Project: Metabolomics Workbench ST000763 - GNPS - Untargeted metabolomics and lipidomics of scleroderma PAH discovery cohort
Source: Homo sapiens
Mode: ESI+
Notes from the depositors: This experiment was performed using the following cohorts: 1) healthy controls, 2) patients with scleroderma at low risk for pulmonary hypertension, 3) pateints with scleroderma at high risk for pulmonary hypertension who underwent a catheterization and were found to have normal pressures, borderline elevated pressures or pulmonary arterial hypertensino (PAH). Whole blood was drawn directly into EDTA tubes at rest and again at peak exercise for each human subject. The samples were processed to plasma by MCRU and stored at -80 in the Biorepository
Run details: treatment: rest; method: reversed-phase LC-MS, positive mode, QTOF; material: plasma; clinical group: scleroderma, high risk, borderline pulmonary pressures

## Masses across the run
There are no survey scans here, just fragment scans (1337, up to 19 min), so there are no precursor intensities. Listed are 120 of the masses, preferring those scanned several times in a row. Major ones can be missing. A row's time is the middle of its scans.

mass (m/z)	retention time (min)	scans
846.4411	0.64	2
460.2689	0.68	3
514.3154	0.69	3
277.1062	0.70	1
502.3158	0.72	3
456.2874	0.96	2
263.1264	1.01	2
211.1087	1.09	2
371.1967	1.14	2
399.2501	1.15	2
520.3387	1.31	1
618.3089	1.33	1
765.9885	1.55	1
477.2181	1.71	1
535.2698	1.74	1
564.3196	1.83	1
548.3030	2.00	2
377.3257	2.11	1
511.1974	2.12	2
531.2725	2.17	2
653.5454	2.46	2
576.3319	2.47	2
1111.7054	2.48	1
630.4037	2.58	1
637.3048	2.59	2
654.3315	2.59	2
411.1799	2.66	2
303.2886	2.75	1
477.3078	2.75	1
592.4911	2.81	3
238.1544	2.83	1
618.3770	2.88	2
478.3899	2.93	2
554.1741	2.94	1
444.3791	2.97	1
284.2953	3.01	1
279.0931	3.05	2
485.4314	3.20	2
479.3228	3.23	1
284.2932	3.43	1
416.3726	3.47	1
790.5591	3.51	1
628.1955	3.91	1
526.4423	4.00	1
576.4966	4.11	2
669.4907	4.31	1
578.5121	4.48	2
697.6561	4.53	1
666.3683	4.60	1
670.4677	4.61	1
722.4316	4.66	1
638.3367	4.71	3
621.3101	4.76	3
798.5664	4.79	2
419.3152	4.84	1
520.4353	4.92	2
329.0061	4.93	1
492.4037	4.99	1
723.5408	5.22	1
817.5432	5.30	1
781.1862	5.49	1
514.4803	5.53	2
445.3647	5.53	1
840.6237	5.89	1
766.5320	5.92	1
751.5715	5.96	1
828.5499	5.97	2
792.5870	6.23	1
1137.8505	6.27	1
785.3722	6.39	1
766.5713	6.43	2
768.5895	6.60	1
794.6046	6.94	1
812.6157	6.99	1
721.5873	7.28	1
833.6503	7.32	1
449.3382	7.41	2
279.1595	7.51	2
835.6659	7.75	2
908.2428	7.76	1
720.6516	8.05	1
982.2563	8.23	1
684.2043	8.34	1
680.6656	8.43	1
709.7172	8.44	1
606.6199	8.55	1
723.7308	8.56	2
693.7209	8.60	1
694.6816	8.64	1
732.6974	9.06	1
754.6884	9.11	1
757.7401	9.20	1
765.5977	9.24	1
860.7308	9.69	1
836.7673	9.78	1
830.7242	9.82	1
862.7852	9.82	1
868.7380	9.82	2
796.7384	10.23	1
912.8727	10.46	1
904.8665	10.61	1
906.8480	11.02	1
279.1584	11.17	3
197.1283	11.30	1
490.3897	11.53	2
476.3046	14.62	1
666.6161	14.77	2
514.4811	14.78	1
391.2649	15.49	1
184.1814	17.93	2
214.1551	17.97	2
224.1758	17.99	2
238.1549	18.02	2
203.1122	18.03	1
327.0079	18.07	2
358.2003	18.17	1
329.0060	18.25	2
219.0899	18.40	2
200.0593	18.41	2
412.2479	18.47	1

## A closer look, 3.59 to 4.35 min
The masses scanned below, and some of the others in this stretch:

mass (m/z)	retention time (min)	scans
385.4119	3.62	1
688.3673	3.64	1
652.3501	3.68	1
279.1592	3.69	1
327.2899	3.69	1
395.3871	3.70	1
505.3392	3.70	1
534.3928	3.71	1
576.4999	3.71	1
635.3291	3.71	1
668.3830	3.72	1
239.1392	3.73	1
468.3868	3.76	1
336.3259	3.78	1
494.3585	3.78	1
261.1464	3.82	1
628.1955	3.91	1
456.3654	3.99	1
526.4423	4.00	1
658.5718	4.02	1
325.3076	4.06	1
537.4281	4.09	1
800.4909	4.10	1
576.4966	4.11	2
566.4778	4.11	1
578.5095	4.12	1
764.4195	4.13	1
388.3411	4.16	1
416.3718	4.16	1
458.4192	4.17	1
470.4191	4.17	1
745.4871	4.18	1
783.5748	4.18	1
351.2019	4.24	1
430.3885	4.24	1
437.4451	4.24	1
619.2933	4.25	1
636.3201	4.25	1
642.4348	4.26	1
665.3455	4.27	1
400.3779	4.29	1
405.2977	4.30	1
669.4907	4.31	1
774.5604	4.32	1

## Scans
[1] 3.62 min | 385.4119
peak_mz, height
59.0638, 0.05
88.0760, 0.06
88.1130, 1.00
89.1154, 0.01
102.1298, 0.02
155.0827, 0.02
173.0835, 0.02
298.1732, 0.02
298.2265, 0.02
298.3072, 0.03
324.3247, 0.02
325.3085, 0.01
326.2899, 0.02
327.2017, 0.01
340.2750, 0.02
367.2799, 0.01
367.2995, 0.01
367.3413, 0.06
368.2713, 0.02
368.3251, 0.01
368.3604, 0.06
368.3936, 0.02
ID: Low-mass fragments fit 88.1130 C5H14N+, 88.0760 C4H10NO+. No formula scored well. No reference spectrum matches.

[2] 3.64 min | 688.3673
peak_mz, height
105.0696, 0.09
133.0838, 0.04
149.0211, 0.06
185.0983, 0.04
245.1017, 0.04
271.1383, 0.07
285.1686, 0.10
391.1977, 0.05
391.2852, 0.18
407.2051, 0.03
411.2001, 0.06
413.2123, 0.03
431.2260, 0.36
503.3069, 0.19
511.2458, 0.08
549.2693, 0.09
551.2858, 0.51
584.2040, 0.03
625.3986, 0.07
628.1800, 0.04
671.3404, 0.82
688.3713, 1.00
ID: Losses from the precursor: NH3 to 671.3404. Low-mass fragments fit 105.0696 C8H9+. No formula scored well. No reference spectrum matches.

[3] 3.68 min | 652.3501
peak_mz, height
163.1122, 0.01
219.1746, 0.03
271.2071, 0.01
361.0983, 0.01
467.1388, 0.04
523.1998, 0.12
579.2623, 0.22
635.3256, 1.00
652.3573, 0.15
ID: Tentative composition C34H56NO7P2+.
Annotated peaks: 467.1388 C22H29O7P2+; 523.1998 C26H37O7P2+; 579.2623 C30H45O7P2+ (loss of C4H11N); 635.3256 C34H53O7P2+ (loss of NH3); 652.3573 precursor

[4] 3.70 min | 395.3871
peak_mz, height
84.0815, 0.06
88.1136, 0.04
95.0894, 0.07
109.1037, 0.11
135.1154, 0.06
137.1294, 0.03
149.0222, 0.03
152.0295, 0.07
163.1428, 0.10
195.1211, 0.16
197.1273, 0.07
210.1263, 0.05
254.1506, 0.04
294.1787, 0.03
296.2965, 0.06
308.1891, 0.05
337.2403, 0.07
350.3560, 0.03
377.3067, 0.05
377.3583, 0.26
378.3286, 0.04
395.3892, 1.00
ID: Low-mass fragments fit 84.0815 C5H10N+. Often a marker: 84.0815 (lysine or pipecolate immonium); isomers are possible. No formula scored well. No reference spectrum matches.

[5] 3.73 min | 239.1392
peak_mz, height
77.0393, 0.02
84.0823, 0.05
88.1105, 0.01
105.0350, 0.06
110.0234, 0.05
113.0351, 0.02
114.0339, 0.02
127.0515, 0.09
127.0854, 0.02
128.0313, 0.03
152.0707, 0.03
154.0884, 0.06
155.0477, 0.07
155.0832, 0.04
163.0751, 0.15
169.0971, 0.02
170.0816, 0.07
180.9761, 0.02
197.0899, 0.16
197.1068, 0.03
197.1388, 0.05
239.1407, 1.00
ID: Tentative composition C12H19N2O3+. This spectrum alone may not be enough to confirm it.

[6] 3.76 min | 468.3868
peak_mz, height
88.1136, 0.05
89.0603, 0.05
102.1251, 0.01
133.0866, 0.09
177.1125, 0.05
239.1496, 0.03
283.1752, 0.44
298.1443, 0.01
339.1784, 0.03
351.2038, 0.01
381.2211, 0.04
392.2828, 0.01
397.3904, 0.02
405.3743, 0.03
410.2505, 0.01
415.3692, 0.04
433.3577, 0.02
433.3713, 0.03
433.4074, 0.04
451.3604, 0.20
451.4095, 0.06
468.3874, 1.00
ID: Tentatively Hexaethylene glycol monododecyl ether, CCCCCCCCCCCCOCCOCCOCCOCCOCCOCCO or a related isomer (C24H50O7, [M+NH4]+). This scan alone may not settle the call.
Annotated peaks: 239.1496 C10H23O6+; 283.1752 C12H27O7+; 468.3874 precursor

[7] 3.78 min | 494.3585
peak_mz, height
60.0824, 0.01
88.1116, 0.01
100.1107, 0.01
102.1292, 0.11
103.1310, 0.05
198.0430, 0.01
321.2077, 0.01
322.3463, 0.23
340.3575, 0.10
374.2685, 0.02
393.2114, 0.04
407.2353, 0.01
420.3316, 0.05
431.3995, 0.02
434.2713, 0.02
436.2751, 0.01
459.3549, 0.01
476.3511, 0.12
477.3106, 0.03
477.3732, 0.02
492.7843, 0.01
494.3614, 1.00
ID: Likely the lipid LPE O-20:1 (C25H52NO6P, [M+H]+).
Annotated peaks: 88.1116 C5H14N+; 102.1292 C6H16N+; 322.3463 C22H44N+; 340.3575 C22H46NO+; 476.3511 C25H51NO5P+ (loss of H2O); 494.3614 precursor

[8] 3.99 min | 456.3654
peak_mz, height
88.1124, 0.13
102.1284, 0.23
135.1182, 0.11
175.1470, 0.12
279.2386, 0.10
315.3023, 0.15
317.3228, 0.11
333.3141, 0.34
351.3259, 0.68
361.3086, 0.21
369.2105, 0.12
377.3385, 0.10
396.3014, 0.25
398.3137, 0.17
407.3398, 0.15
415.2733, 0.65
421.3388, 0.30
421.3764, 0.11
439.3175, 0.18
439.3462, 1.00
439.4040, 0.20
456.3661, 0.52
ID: Tentative composition C26H50NO5+. This scan alone may not settle the call.
Annotated peaks: 135.1182 C10H15+; 317.3228 C23H41+; 333.3141 C23H41O+; 351.3259 C23H43O2+; 361.3086 C24H41O2+; 407.3398 C25H45NO3+•; 439.3462 C26H47O5+ (loss of NH3); 456.3661 precursor

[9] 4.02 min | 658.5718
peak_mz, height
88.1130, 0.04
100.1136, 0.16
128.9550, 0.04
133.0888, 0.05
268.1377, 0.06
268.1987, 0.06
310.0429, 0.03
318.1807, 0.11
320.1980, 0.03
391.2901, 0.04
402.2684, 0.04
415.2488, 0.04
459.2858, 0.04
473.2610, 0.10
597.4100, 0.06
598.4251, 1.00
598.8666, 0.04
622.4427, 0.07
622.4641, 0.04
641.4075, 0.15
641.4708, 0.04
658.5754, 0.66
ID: Tentative composition C42H76NO4+. This scan alone may not settle the call.

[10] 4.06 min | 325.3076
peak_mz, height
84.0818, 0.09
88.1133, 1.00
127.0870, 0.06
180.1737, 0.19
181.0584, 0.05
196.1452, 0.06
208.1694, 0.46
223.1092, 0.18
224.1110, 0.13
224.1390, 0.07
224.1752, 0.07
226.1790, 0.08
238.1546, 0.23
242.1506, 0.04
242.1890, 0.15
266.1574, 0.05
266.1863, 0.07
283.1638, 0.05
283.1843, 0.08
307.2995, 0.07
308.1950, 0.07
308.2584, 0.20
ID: Tentative composition C21H41O2+. This scan alone may not settle the call.

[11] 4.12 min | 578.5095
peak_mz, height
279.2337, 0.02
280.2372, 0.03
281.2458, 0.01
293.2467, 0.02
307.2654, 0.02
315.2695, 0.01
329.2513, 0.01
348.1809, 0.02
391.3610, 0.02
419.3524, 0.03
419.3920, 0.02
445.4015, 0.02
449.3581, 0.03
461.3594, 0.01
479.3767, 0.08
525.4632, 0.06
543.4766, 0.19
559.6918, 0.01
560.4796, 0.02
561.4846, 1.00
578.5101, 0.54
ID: Losses from the precursor: NH3 to 561.4846, H2O + NH3 to 543.4766. Formula candidates: C31H68N3O6+ 0.10. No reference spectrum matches.

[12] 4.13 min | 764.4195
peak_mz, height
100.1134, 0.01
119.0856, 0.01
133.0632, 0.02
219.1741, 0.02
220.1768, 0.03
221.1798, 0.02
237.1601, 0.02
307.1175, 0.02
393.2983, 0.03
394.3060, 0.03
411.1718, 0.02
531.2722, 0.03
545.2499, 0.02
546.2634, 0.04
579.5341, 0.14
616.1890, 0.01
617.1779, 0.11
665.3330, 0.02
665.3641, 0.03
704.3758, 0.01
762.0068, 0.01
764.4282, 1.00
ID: Low-mass fragments fit 119.0856 C9H11+, 100.1134 C6H14N+. No formula scored well. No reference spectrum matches.

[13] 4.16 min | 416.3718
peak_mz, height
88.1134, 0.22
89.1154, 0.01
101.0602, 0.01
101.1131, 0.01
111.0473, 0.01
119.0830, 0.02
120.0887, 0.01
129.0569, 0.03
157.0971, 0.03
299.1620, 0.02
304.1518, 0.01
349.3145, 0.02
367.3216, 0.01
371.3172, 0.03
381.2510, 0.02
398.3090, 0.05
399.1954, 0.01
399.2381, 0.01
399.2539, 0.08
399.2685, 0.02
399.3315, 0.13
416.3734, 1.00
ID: Composition C24H50NO4+; not identified further. This scan alone may not settle the call.

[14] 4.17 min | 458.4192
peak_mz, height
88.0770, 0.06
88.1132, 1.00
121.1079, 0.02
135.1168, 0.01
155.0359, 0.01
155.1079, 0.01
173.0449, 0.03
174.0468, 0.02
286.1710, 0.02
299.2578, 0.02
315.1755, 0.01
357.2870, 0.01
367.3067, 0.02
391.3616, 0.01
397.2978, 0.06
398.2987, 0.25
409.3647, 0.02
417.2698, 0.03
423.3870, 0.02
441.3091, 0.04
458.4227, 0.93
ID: Low-mass fragments fit 88.1132 C5H14N+, 88.0770 C4H10NO+. Formula candidates: C27H56NO4+ 0.48. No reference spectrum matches.

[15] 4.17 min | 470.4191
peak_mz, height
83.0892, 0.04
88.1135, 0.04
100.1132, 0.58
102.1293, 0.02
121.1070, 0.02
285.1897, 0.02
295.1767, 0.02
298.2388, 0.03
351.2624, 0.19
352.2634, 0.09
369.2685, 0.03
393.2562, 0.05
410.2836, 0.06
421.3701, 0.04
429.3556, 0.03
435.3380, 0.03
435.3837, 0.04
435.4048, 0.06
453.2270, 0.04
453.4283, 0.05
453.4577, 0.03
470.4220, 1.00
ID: Tentative composition C28H56NO4+. This scan alone may not settle the call.
Annotated peaks: 100.1132 C6H14N+; 298.2388 C17H32NO3+; 421.3701 C27H49O3+; 435.3837 C28H51O3+ (loss of H2O + NH3); 470.4220 precursor

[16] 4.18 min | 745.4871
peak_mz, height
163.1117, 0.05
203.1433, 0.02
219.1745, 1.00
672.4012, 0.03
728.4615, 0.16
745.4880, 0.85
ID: [M+NH4]+ of C44H61N3O6; best candidate, uncertain: CC(C)(C)c1cc(Cn2c(=O)n(Cc3cc(C(C)(C)C)c(O)c(C(C)(C)C)c3)c(=O)n(Cc3cc(C(C)(C)C)c(O)c(C(C)(C)C)c3)c2=O)ccc1O. Likely class: Benzene and substituted derivatives.
Annotated peaks: 163.1117 C11H15O+; 219.1745 C15H23O+; 728.4615 C44H62N3O6+ (loss of NH3); 745.4880 precursor
Structure candidates for C44H61N3O6 [M+NH4]+, most likely first: 0.67 CC(C)(C)c1cc(Cn2c(=O)n(Cc3cc(C(C)(C)C)c(O)c(C(C)(C)C)c3)c(=O)n(Cc3cc(C(C)(C)C)c(O)c(C(C)(C)C)c3)c2=O)ccc1O; 0.33 none of these

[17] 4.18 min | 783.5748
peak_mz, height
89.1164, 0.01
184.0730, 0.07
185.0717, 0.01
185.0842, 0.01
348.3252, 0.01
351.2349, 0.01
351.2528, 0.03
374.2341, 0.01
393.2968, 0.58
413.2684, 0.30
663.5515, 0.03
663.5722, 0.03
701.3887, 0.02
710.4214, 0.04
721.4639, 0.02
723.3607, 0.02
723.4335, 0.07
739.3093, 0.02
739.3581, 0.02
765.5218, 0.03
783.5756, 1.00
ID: Ion C46H80NaO8+, likely [M+Na]+ of C46H80O8; structure open.
Annotated peaks: 393.2968 C22H42NaO4+; 663.5515 C39H76NaO6+; 783.5756 precursor

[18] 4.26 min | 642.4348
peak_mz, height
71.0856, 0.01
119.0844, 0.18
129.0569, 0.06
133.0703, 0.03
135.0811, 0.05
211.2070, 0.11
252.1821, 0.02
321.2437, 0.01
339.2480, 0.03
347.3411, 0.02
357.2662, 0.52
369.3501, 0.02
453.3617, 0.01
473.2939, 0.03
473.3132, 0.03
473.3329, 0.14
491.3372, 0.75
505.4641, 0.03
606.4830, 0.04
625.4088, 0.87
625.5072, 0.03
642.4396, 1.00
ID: Losses from the precursor: NH3 to 625.4088. No formula scored well. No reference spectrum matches.

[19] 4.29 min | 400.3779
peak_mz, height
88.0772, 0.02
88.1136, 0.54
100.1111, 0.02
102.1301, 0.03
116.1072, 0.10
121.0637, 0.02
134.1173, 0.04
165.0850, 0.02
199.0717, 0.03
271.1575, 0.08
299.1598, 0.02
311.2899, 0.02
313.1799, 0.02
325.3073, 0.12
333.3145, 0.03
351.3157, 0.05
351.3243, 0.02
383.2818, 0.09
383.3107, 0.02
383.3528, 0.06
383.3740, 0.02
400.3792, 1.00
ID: Ion C24H50NO3+, likely [M+H]+ of C24H49NO3; structure open.

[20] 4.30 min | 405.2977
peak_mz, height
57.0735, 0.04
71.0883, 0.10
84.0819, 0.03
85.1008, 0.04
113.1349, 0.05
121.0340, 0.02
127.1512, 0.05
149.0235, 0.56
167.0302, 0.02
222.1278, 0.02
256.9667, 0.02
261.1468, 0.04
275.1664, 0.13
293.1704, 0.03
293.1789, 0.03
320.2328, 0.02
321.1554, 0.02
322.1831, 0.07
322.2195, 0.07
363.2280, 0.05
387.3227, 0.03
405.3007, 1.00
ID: Ion C25H41O4+, likely [M+H]+ of C25H40O4; structure open. This scan alone may not settle the call.
Annotated peaks: 85.1008 C6H13+; 149.0235 C8H5O3+; 275.1664 C17H23O3+; 405.3007 precursor
Structure candidates for C25H40O4 [M+H]+, most likely first: 0.05 CC(C)CCCCCCOC(=O)c1ccccc1C(=O)OCCCCCC(C)C; 0.04 2-O-(6-methylheptyl) 1-O-nonyl benzene-1,2-dicarboxylate, CCCCCCCCCOC(=O)c1ccccc1C(=O)OCCCCCC(C)C; 0.03 1-O-nonyl 2-O-octan-4-yl benzene-1,2-dicarboxylate, CCCCCCCCCOC(=O)c1ccccc1C(=O)OC(CCC)CCCC; 0.03 2-O-nonan-2-yl 1-O-octyl benzene-1,2-dicarboxylate, CCCCCCCCOC(=O)c1ccccc1C(=O)OC(C)CCCCCCC; 0.03 1-O-decyl 2-O-heptan-3-yl benzene-1,2-dicarboxylate, CCCCCCCCCCOC(=O)c1ccccc1C(=O)OC(CC)CCCC; 0.82 none of these

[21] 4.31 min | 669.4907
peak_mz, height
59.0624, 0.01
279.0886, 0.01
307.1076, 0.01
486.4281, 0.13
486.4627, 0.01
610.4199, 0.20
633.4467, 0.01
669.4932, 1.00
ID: Ion C35H71N2NaO6P+, likely [M+Na]+ of C35H71N2O6P; structure open.
Annotated peaks: 486.4281 C30H57NNaO2+; 610.4199 C32H62NNaO6P+ (loss of C3H9N); 669.4932 precursor

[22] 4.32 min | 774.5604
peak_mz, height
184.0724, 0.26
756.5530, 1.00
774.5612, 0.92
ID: Likely the lipid PC 34:2;O (C42H80NO9P, [M+H]+).
Annotated peaks: 184.0724 C5H15NO4P+; 756.5530 C42H79NO8P+ (loss of H2O); 774.5612 precursor

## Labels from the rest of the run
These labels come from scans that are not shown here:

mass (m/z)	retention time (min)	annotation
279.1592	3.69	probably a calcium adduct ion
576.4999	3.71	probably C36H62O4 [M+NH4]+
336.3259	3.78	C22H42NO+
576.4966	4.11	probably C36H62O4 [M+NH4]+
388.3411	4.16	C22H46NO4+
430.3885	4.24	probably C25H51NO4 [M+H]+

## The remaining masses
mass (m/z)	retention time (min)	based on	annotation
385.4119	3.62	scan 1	unlabelled
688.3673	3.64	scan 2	unlabelled
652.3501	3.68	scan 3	tentatively C34H56NO7P2+
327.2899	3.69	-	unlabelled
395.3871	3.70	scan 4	unlabelled
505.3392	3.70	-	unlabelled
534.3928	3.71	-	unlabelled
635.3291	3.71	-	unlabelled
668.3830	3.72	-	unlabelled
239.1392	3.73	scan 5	tentatively C12H19N2O3+
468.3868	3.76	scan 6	tentatively Hexaethylene glycol monododecyl ether or an isomer, C24H50O7 [M+NH4]+, usually a lab contaminant
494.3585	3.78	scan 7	likely LPE O-20:1, C25H52NO6P [M+H]+
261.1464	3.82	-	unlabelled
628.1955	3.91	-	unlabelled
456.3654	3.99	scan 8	tentatively C26H50NO5+
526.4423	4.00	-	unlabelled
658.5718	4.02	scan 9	tentatively C42H76NO4+
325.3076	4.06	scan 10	tentatively C21H41O2+
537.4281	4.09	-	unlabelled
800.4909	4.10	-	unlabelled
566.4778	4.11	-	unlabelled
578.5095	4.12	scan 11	unlabelled
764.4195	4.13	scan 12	unlabelled
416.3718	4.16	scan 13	probably C24H50NO4+
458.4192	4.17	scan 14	unlabelled
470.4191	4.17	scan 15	tentatively C28H56NO4+
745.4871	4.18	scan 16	tentatively CC(C)(C)c1cc(Cn2c(=O)n(Cc3cc(C(C)(C)C)c(O)c(C(C)(C)C)c3)c(=O)n(Cc3cc(C(C)(C)C)c(O)c(C(C)(C)C)c3)c2=O)ccc1O, C44H61N3O6 [M+NH4]+, usually a lab contaminant
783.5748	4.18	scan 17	probably C46H80O8 [M+Na]+
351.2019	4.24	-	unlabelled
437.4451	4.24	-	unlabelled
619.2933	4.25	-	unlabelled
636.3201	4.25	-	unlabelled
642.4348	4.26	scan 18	unlabelled
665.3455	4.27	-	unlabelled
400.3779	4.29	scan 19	probably C24H49NO3 [M+H]+
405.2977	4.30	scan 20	probably C25H40O4 [M+H]+
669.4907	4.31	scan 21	probably C35H71N2O6P [M+Na]+
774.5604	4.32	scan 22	likely PC 34:2;O, C42H80NO9P [M+H]+